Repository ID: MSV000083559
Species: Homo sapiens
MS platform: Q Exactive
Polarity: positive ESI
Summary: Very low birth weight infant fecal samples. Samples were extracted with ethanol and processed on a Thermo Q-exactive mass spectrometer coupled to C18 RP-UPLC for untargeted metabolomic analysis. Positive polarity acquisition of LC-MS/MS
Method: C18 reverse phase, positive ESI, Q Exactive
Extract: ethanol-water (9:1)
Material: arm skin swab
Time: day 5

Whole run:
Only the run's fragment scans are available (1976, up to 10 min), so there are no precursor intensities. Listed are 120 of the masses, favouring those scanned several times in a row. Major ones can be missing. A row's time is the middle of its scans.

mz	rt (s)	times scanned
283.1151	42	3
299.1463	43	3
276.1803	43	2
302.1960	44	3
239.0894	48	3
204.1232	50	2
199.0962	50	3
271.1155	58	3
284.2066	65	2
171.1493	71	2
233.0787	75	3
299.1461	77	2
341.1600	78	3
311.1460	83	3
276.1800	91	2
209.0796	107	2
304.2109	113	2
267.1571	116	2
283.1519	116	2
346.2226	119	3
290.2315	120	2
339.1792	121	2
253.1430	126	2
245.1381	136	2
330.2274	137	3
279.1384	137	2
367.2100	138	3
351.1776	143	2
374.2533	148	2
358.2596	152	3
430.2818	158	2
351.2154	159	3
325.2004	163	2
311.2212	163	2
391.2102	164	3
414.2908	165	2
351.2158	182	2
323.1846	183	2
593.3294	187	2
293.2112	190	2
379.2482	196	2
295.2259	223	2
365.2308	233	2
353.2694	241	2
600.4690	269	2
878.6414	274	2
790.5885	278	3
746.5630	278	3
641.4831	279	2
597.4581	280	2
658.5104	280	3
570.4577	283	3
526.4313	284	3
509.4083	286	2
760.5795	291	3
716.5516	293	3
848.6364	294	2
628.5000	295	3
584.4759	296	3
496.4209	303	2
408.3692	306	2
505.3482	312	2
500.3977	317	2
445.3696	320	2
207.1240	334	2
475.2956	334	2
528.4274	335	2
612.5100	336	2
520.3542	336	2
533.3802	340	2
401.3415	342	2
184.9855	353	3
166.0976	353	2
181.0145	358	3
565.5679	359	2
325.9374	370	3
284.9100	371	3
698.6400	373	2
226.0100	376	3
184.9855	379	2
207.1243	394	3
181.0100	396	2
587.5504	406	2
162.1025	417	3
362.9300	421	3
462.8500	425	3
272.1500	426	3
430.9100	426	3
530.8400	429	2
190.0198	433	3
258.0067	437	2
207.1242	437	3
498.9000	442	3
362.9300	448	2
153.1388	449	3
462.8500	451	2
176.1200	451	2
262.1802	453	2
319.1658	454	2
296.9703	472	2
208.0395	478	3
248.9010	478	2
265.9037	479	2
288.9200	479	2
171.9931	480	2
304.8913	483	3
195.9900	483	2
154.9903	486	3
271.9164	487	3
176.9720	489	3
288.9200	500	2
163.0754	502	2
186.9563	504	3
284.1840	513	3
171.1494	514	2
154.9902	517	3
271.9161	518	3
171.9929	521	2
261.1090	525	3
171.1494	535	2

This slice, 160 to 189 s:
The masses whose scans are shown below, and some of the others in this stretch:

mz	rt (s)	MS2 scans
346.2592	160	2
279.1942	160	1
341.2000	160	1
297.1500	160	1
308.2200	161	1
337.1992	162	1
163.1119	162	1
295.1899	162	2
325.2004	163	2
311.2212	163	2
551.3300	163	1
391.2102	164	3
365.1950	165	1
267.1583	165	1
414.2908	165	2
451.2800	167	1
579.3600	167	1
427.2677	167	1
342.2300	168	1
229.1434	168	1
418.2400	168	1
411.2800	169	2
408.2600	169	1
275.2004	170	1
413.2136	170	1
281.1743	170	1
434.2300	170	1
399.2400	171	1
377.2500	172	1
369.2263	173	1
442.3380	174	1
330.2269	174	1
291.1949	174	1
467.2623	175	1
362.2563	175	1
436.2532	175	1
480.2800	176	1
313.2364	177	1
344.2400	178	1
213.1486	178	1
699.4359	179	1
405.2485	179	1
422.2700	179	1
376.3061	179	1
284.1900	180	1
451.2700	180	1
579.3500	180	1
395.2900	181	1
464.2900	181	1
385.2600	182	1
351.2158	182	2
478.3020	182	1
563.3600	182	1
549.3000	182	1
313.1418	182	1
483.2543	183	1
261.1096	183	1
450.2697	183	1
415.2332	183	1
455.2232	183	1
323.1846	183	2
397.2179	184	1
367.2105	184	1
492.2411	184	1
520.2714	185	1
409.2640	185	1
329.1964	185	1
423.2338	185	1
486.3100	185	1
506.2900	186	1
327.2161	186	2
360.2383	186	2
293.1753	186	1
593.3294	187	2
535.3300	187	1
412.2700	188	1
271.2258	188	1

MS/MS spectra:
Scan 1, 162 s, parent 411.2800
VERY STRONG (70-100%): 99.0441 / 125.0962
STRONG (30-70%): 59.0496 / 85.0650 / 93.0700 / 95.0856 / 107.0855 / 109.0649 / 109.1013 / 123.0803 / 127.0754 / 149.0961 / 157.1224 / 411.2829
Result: Small ions: 109.1013 C8H13+, 107.0855 C8H11+, 95.0856 C7H11+, 93.0700 C7H9+, 59.0496 C3H7O+.

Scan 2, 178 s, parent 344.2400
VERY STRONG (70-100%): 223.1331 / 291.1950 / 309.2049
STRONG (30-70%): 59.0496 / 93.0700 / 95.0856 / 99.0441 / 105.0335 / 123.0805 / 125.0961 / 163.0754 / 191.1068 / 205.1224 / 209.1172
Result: Neutral losses: H2O + NH3 to 309.2049. Small ions: 95.0856 C7H11+, 93.0700 C7H9+, 59.0496 C3H7O+.

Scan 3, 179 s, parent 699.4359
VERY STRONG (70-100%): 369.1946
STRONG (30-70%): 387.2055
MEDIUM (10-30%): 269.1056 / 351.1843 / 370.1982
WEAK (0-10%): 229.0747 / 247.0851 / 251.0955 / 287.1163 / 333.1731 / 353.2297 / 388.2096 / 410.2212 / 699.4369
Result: Tentative composition C37H63O12+. A better scan would help confirm this. Some main peaks are unassigned, so the spectrum may be mixed.

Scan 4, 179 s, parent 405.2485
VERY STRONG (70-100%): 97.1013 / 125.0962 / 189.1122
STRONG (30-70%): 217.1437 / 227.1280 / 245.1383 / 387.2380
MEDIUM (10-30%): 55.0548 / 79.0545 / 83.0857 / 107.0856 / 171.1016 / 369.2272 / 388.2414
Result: Tentative composition C20H37O8+.
Peak formulas, by exact mass: 55.0548 = C4H7+; 79.0545 = C6H7+; 83.0857 = C6H11+; 97.1013 = C7H13+; 107.0856 = C8H11+; 125.0962 = C8H13O+; 171.1016 = C9H15O3+; 189.1122 = C9H17O4+; 217.1437 = C11H21O4+; 227.1280 = C12H19O4+; 245.1383 = C12H21O5+; 369.2272 = C20H33O6+ (loss of 2 H2O); 387.2380 = C20H35O7+ (loss of H2O)

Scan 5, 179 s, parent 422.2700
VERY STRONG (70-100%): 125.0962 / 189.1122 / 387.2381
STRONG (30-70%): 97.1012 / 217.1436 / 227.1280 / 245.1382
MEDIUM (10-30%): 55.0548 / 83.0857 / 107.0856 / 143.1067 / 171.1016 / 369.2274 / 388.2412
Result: Small ions: 107.0856 C8H11+, 97.1012 C7H13+, 83.0857 C6H11+, 55.0548 C4H7+.

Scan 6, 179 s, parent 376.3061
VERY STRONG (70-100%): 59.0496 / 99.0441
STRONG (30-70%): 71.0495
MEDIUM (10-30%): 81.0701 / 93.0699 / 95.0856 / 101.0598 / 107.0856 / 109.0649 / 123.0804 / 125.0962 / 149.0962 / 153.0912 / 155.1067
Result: C20H42NO5+; most likely C20H38O5 as [M+NH4]+. No structure assigned.
Peak formulas, by exact mass: 59.0496 = C3H7O+; 71.0495 = C4H7O+; 81.0701 = C6H9+; 93.0699 = C7H9+; 95.0856 = C7H11+; 99.0441 = C5H7O2+; 101.0598 = C5H9O2+; 107.0856 = C8H11+; 109.0649 = C7H9O+; 123.0804 = C8H11O+; 125.0962 = C8H13O+; 149.0962 = C10H13O+; 153.0912 = C9H13O2+; 155.1067 = C9H15O2+

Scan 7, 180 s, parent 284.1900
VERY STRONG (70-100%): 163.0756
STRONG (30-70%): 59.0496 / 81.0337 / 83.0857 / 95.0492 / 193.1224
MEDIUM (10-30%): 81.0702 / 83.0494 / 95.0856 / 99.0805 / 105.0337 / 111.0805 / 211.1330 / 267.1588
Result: Small ions: 95.0856 C7H11+, 83.0857 C6H11+, 81.0702 C6H9+, 59.0496 C3H7O+.

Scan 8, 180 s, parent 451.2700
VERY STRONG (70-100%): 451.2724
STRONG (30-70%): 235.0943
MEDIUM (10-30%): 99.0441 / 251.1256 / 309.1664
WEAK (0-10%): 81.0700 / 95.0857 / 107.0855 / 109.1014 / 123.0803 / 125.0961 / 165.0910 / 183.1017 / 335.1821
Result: Small ions: 109.1014 C8H13+, 107.0855 C8H11+, 95.0857 C7H11+, 81.0700 C6H9+.

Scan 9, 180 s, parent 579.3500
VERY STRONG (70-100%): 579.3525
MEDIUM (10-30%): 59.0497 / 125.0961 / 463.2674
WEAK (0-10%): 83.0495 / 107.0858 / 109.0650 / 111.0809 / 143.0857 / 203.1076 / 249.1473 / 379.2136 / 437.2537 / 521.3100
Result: Small ions: 143.0857 C11H11+, 107.0858 C8H11+, 59.0497 C3H7O+. Ranked ion formulas (unconfirmed): C32H51O9+ 0.17.

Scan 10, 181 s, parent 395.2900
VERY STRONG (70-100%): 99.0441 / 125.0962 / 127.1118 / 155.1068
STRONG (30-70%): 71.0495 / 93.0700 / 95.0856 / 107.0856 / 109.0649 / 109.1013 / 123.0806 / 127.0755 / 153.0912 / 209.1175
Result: Small ions: 109.1013 C8H13+, 107.0856 C8H11+, 95.0856 C7H11+, 93.0700 C7H9+.

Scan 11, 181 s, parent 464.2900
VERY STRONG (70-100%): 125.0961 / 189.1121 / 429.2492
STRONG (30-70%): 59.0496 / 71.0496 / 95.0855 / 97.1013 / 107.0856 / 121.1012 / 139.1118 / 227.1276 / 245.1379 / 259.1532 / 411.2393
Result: Small ions: 121.1012 C9H13+, 107.0856 C8H11+, 97.1013 C7H13+, 95.0855 C7H11+, 59.0496 C3H7O+.

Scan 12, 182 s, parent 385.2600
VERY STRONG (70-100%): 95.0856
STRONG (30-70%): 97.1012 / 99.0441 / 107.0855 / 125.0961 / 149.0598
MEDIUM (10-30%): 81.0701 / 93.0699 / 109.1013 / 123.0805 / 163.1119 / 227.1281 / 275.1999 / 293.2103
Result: Tentative composition C21H37O6+.
Peak formulas, by exact mass: 81.0701 = C6H9+; 93.0699 = C7H9+; 95.0856 = C7H11+; 97.1012 = C7H13+; 99.0441 = C5H7O2+; 107.0855 = C8H11+; 109.1013 = C8H13+; 123.0805 = C8H11O+; 125.0961 = C8H13O+; 149.0598 = C9H9O2+; 163.1119 = C11H15O+; 227.1281 = C12H19O4+; 275.1999 = C18H27O2+; 293.2103 = C18H29O3+ (loss of C3H8O3)

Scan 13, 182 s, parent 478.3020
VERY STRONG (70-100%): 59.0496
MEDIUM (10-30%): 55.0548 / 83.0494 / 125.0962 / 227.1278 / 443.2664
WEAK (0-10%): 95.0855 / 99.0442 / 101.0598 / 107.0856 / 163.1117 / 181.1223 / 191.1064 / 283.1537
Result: C23H44NO9+; most likely C23H40O9 as [M+NH4]+. No structure assigned.
Peak formulas, by exact mass: 55.0548 = C4H7+; 59.0496 = C3H7O+; 83.0494 = C5H7O+; 95.0855 = C7H11+; 99.0442 = C5H7O2+; 101.0598 = C5H9O2+; 107.0856 = C8H11+; 125.0962 = C8H13O+; 163.1117 = C11H15O+; 181.1223 = C11H17O2+; 191.1064 = C12H15O2+; 227.1278 = C12H19O4+; 443.2664 = C23H39O8+ (loss of H2O + NH3)

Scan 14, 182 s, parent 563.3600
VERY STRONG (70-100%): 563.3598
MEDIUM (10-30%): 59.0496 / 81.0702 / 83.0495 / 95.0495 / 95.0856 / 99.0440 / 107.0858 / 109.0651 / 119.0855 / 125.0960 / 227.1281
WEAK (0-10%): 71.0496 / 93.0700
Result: Small ions: 119.0855 C9H11+, 107.0858 C8H11+, 95.0856 C7H11+, 93.0700 C7H9+, 81.0702 C6H9+, 59.0496 C3H7O+. Ranked ion formulas (unconfirmed): C32H51O8+ 0.22.

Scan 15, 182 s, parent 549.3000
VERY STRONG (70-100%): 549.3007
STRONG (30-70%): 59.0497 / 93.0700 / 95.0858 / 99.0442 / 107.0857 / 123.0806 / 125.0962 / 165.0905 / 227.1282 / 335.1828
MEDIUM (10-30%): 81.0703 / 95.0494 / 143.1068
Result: Small ions: 107.0857 C8H11+, 95.0858 C7H11+, 93.0700 C7H9+, 81.0703 C6H9+, 59.0497 C3H7O+.

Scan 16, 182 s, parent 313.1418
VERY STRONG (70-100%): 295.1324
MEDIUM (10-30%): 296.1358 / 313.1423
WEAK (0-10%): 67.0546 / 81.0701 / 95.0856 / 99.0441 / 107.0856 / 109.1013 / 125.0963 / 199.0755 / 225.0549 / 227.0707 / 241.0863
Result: C19H21O4+; most likely C19H20O4 as [M+H]+. No structure assigned.
Peak formulas, by exact mass: 81.0701 = C6H9+; 95.0856 = C7H11+; 199.0755 = C13H11O2+; 225.0549 = C14H9O3+ (loss of C5H12O); 227.0707 = C14H11O3+ (loss of C5H10O); 241.0863 = C15H13O3+ (loss of C4H8O); 295.1324 = C19H19O3+ (loss of H2O); 313.1423 = C19H21O4+ (precursor)

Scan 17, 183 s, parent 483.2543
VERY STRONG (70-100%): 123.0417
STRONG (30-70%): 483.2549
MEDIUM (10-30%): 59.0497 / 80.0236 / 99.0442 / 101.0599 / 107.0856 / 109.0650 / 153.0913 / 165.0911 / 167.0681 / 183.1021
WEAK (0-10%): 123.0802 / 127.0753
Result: Elutes with scan 13, and together they fit one molecule, C23H40O9, as [M+NH4]+ there and [M+Na]+ here. That would make the ion C23H40NaO9+.
Peak formulas, by exact mass: 59.0497 = C3H7O+; 99.0442 = C5H7O2+; 101.0599 = C5H9O2+; 107.0856 = C8H11+; 109.0650 = C7H9O+; 123.0417 = C5H8NaO2+; 123.0802 = C8H11O+; 127.0753 = C7H11O2+; 153.0913 = C9H13O2+; 165.0911 = C10H13O2+; 167.0681 = C7H12NaO3+; 183.1021 = C10H15O3+; 483.2549 = C23H40NaO9+ (precursor)

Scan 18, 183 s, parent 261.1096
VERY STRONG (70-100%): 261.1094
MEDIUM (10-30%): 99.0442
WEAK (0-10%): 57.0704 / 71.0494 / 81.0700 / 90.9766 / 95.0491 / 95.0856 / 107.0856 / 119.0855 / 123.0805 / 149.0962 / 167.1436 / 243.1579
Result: The ion is C13H18NaO4+. Another ion of the same compound would help confirm this.
Peak formulas, by exact mass: 57.0704 = C4H9+; 71.0494 = C4H7O+; 81.0700 = C6H9+; 95.0491 = C6H7O+; 95.0856 = C7H11+; 99.0442 = C5H7O2+; 107.0856 = C8H11+; 119.0855 = C9H11+; 123.0805 = C8H11O+; 149.0962 = C10H13O+; 261.1094 = C13H18NaO4+ (precursor)

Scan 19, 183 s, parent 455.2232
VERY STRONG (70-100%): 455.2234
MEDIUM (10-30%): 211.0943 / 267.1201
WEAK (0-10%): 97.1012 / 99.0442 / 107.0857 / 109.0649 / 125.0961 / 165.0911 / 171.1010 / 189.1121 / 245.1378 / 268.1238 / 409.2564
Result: Tentative composition C21H36NaO9+.
Peak formulas, by exact mass: 97.1012 = C7H13+; 99.0442 = C5H7O2+; 107.0857 = C8H11+; 109.0649 = C7H9O+; 125.0961 = C8H13O+; 165.0911 = C10H13O2+; 171.1010 = C9H15O3+; 189.1121 = C9H17O4+; 211.0943 = C9H16NaO4+; 267.1201 = C12H20NaO5+; 455.2234 = C21H36NaO9+ (precursor)

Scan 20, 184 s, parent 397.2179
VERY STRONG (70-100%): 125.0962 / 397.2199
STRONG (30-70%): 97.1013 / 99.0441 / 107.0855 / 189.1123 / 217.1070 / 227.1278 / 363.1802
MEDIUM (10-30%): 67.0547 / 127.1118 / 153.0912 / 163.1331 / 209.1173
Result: Small ions: 163.1331 C8H19O3+, 107.0855 C8H11+, 97.1013 C7H13+, 67.0547 C5H7+. Ranked ion formulas (unconfirmed): C19H34NaO7+ 0.10.

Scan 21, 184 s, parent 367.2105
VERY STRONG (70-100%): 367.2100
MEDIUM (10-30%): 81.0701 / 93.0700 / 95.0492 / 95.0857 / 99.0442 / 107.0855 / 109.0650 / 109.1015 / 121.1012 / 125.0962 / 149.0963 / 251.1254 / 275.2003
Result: C20H31O6+; most likely C20H30O6 as [M+H]+. No structure assigned. A better scan would help confirm this.
Peak formulas, by exact mass: 81.0701 = C6H9+; 93.0700 = C7H9+; 95.0492 = C6H7O+; 95.0857 = C7H11+; 99.0442 = C5H7O2+; 107.0855 = C8H11+; 109.0650 = C7H9O+; 109.1015 = C8H13+; 121.1012 = C9H13+; 125.0962 = C8H13O+; 149.0963 = C10H13O+; 275.2003 = C18H27O2+ (loss of C2H4O4); 367.2100 = C20H31O6+ (precursor)

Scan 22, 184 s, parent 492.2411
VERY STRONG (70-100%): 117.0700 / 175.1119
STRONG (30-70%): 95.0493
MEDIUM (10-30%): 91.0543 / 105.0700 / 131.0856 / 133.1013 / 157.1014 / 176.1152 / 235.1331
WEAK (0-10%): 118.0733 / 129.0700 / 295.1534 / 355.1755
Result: C22H38NO11+; most likely C22H34O11 as [M+NH4]+. No structure assigned.
Peak formulas, by exact mass: 91.0543 = C7H7+; 95.0493 = C6H7O+; 105.0700 = C8H9+; 117.0700 = C9H9+; 129.0700 = C10H9+; 131.0856 = C10H11+; 133.1013 = C10H13+; 157.1014 = C12H13+; 175.1119 = C12H15O+; 235.1331 = C14H19O3+; 295.1534 = C16H23O5+; 355.1755 = C18H27O7+

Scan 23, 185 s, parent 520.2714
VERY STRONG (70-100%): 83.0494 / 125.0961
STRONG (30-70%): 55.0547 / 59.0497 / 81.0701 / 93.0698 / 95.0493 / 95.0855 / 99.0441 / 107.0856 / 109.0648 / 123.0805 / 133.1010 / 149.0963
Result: Small ions: 133.1010 C10H13+, 107.0856 C8H11+, 95.0855 C7H11+, 93.0698 C7H9+, 81.0701 C6H9+, 59.0497 C3H7O+, 55.0547 C4H7+. Ranked ion formulas (unconfirmed): C28H42NO6S+ 0.20; C24H42NO11+ 0.08.

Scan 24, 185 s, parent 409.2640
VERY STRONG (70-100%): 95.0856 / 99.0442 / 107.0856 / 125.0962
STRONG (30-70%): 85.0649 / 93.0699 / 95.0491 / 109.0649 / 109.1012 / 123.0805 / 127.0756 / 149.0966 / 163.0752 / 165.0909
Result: Small ions: 109.1012 C8H13+, 107.0856 C8H11+, 95.0856 C7H11+, 93.0699 C7H9+. Ranked ion formulas (unconfirmed): C20H41O6S+ 0.12.

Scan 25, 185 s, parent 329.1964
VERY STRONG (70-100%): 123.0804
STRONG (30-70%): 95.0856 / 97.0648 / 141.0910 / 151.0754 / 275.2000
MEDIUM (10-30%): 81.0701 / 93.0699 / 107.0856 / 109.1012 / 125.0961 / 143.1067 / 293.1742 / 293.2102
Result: C17H29O6+; most likely C17H28O6 as [M+H]+. No structure assigned.
Peak formulas, by exact mass: 81.0701 = C6H9+; 93.0699 = C7H9+; 95.0856 = C7H11+; 97.0648 = C6H9O+; 107.0856 = C8H11+; 109.1012 = C8H13+; 123.0804 = C8H11O+; 125.0961 = C8H13O+; 141.0910 = C8H13O2+; 143.1067 = C8H15O2+; 151.0754 = C9H11O2+; 293.1742 = C17H25O4+ (loss of 2 H2O)

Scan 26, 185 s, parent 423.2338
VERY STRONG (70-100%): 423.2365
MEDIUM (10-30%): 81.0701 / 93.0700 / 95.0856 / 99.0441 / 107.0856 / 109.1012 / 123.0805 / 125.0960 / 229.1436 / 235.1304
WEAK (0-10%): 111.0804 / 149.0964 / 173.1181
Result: C21H36NaO7+; most likely C21H36O7 as [M+Na]+. No structure assigned.
Peak formulas, by exact mass: 81.0701 = C6H9+; 93.0700 = C7H9+; 95.0856 = C7H11+; 99.0441 = C5H7O2+; 107.0856 = C8H11+; 109.1012 = C8H13+; 111.0804 = C7H11O+; 123.0805 = C8H11O+; 125.0960 = C8H13O+; 149.0964 = C10H13O+; 173.1181 = C9H17O3+; 229.1436 = C12H21O4+; 235.1304 = C12H20NaO3+; 423.2365 = C21H36NaO7+ (precursor)

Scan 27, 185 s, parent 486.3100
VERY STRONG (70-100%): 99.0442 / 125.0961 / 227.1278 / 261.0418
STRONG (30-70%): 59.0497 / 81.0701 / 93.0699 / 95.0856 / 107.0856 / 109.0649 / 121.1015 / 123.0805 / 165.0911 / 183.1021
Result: Small ions: 121.1015 C9H13+, 107.0856 C8H11+, 95.0856 C7H11+, 93.0699 C7H9+, 81.0701 C6H9+, 59.0497 C3H7O+.

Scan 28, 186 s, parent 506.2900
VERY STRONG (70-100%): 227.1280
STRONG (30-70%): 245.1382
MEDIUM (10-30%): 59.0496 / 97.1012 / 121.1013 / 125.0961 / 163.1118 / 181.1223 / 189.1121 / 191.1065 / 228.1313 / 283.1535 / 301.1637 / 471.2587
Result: Small ions: 121.1013 C9H13+, 97.1012 C7H13+, 59.0496 C3H7O+. Ranked ion formulas (unconfirmed): C28H44NO5S+ 0.08.

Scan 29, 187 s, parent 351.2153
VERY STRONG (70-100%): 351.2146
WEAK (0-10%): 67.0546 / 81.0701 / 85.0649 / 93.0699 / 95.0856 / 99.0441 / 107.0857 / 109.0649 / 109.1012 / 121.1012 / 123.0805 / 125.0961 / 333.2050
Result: Tentative composition C18H32NaO5+.
Peak formulas, by exact mass: 67.0546 = C5H7+; 81.0701 = C6H9+; 85.0649 = C5H9O+; 93.0699 = C7H9+; 95.0856 = C7H11+; 99.0441 = C5H7O2+; 107.0857 = C8H11+; 109.0649 = C7H9O+; 109.1012 = C8H13+; 121.1012 = C9H13+; 123.0805 = C8H11O+; 125.0961 = C8H13O+; 333.2050 = C18H30NaO4+ (loss of H2O); 351.2146 = C18H32NaO5+ (precursor)

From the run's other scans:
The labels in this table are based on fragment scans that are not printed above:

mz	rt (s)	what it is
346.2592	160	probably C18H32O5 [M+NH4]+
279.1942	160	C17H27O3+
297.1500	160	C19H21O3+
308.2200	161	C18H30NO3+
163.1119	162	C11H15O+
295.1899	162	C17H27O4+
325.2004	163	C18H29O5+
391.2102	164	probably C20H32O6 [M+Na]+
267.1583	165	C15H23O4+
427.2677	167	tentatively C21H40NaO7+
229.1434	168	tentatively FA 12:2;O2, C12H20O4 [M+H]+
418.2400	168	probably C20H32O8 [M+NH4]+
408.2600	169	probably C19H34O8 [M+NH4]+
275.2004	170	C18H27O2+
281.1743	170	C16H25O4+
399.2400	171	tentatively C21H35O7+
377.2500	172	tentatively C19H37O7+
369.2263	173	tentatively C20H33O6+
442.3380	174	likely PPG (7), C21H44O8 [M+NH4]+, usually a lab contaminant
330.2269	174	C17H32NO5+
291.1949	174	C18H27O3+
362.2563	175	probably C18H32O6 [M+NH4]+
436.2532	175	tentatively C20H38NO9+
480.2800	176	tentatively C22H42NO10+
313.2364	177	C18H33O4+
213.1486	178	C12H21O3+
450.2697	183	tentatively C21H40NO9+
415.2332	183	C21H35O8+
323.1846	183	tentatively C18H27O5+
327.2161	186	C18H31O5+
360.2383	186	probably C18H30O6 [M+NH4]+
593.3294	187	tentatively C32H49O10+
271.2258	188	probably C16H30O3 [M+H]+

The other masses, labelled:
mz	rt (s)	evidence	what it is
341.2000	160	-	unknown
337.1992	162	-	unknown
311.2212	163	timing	probably [M+H-H2O]+ of the molecule that gives 346.2592 (C18H32O5)
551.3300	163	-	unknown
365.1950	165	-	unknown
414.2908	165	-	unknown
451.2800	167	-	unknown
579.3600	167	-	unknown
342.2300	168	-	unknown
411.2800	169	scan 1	unknown
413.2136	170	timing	probably [M+Na]+ of the molecule that gives 408.2600 (C19H34O8)
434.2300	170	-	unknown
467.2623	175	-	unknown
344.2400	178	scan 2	unknown
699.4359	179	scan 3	tentatively C37H63O12+ (the spectrum may be mixed)
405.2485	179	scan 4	tentatively C20H37O8+
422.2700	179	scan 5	unknown
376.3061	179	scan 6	probably C20H38O5 [M+NH4]+
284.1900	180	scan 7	unknown
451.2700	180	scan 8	unknown
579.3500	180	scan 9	unknown
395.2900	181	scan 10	unknown
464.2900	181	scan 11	unknown
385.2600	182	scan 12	tentatively C21H37O6+
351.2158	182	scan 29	tentatively C18H32NaO5+
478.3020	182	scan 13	probably C23H40O9 [M+NH4]+
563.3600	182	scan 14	unknown
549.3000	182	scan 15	unknown
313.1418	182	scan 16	probably C19H20O4 [M+H]+
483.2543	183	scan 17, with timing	probably [M+Na]+ of the molecule that gives 478.3020 (C23H40O9)
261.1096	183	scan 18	probably C13H18NaO4+
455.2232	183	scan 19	tentatively C21H36NaO9+
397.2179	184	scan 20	unknown
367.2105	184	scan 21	probably C20H30O6 [M+H]+
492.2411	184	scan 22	probably C22H34O11 [M+NH4]+
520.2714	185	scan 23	unknown
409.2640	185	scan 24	unknown
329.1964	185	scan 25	probably C17H28O6 [M+H]+
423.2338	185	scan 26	probably C21H36O7 [M+Na]+
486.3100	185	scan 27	unknown
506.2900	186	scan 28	unknown
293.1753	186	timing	probably [M+H-2H2O]+ of the molecule that gives 329.1964 (C17H28O6)
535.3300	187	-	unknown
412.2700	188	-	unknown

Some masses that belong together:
- At 160 s, 2 masses probably come from one molecule, C18H32O5: 346.2592 [M+NH4]+ and 311.2212 [M+H-H2O]+.
- At 169 s, 2 masses probably come from one molecule, C19H34O8: 408.2600 [M+NH4]+ and 413.2136 [M+Na]+.
- At 182 s, 2 masses probably come from one molecule, C23H40O9: 478.3020 [M+NH4]+ and 483.2543 [M+Na]+.
- At 185 s, 2 masses probably come from one molecule, C17H28O6: 329.1964 [M+H]+ and 293.1753 [M+H-2H2O]+.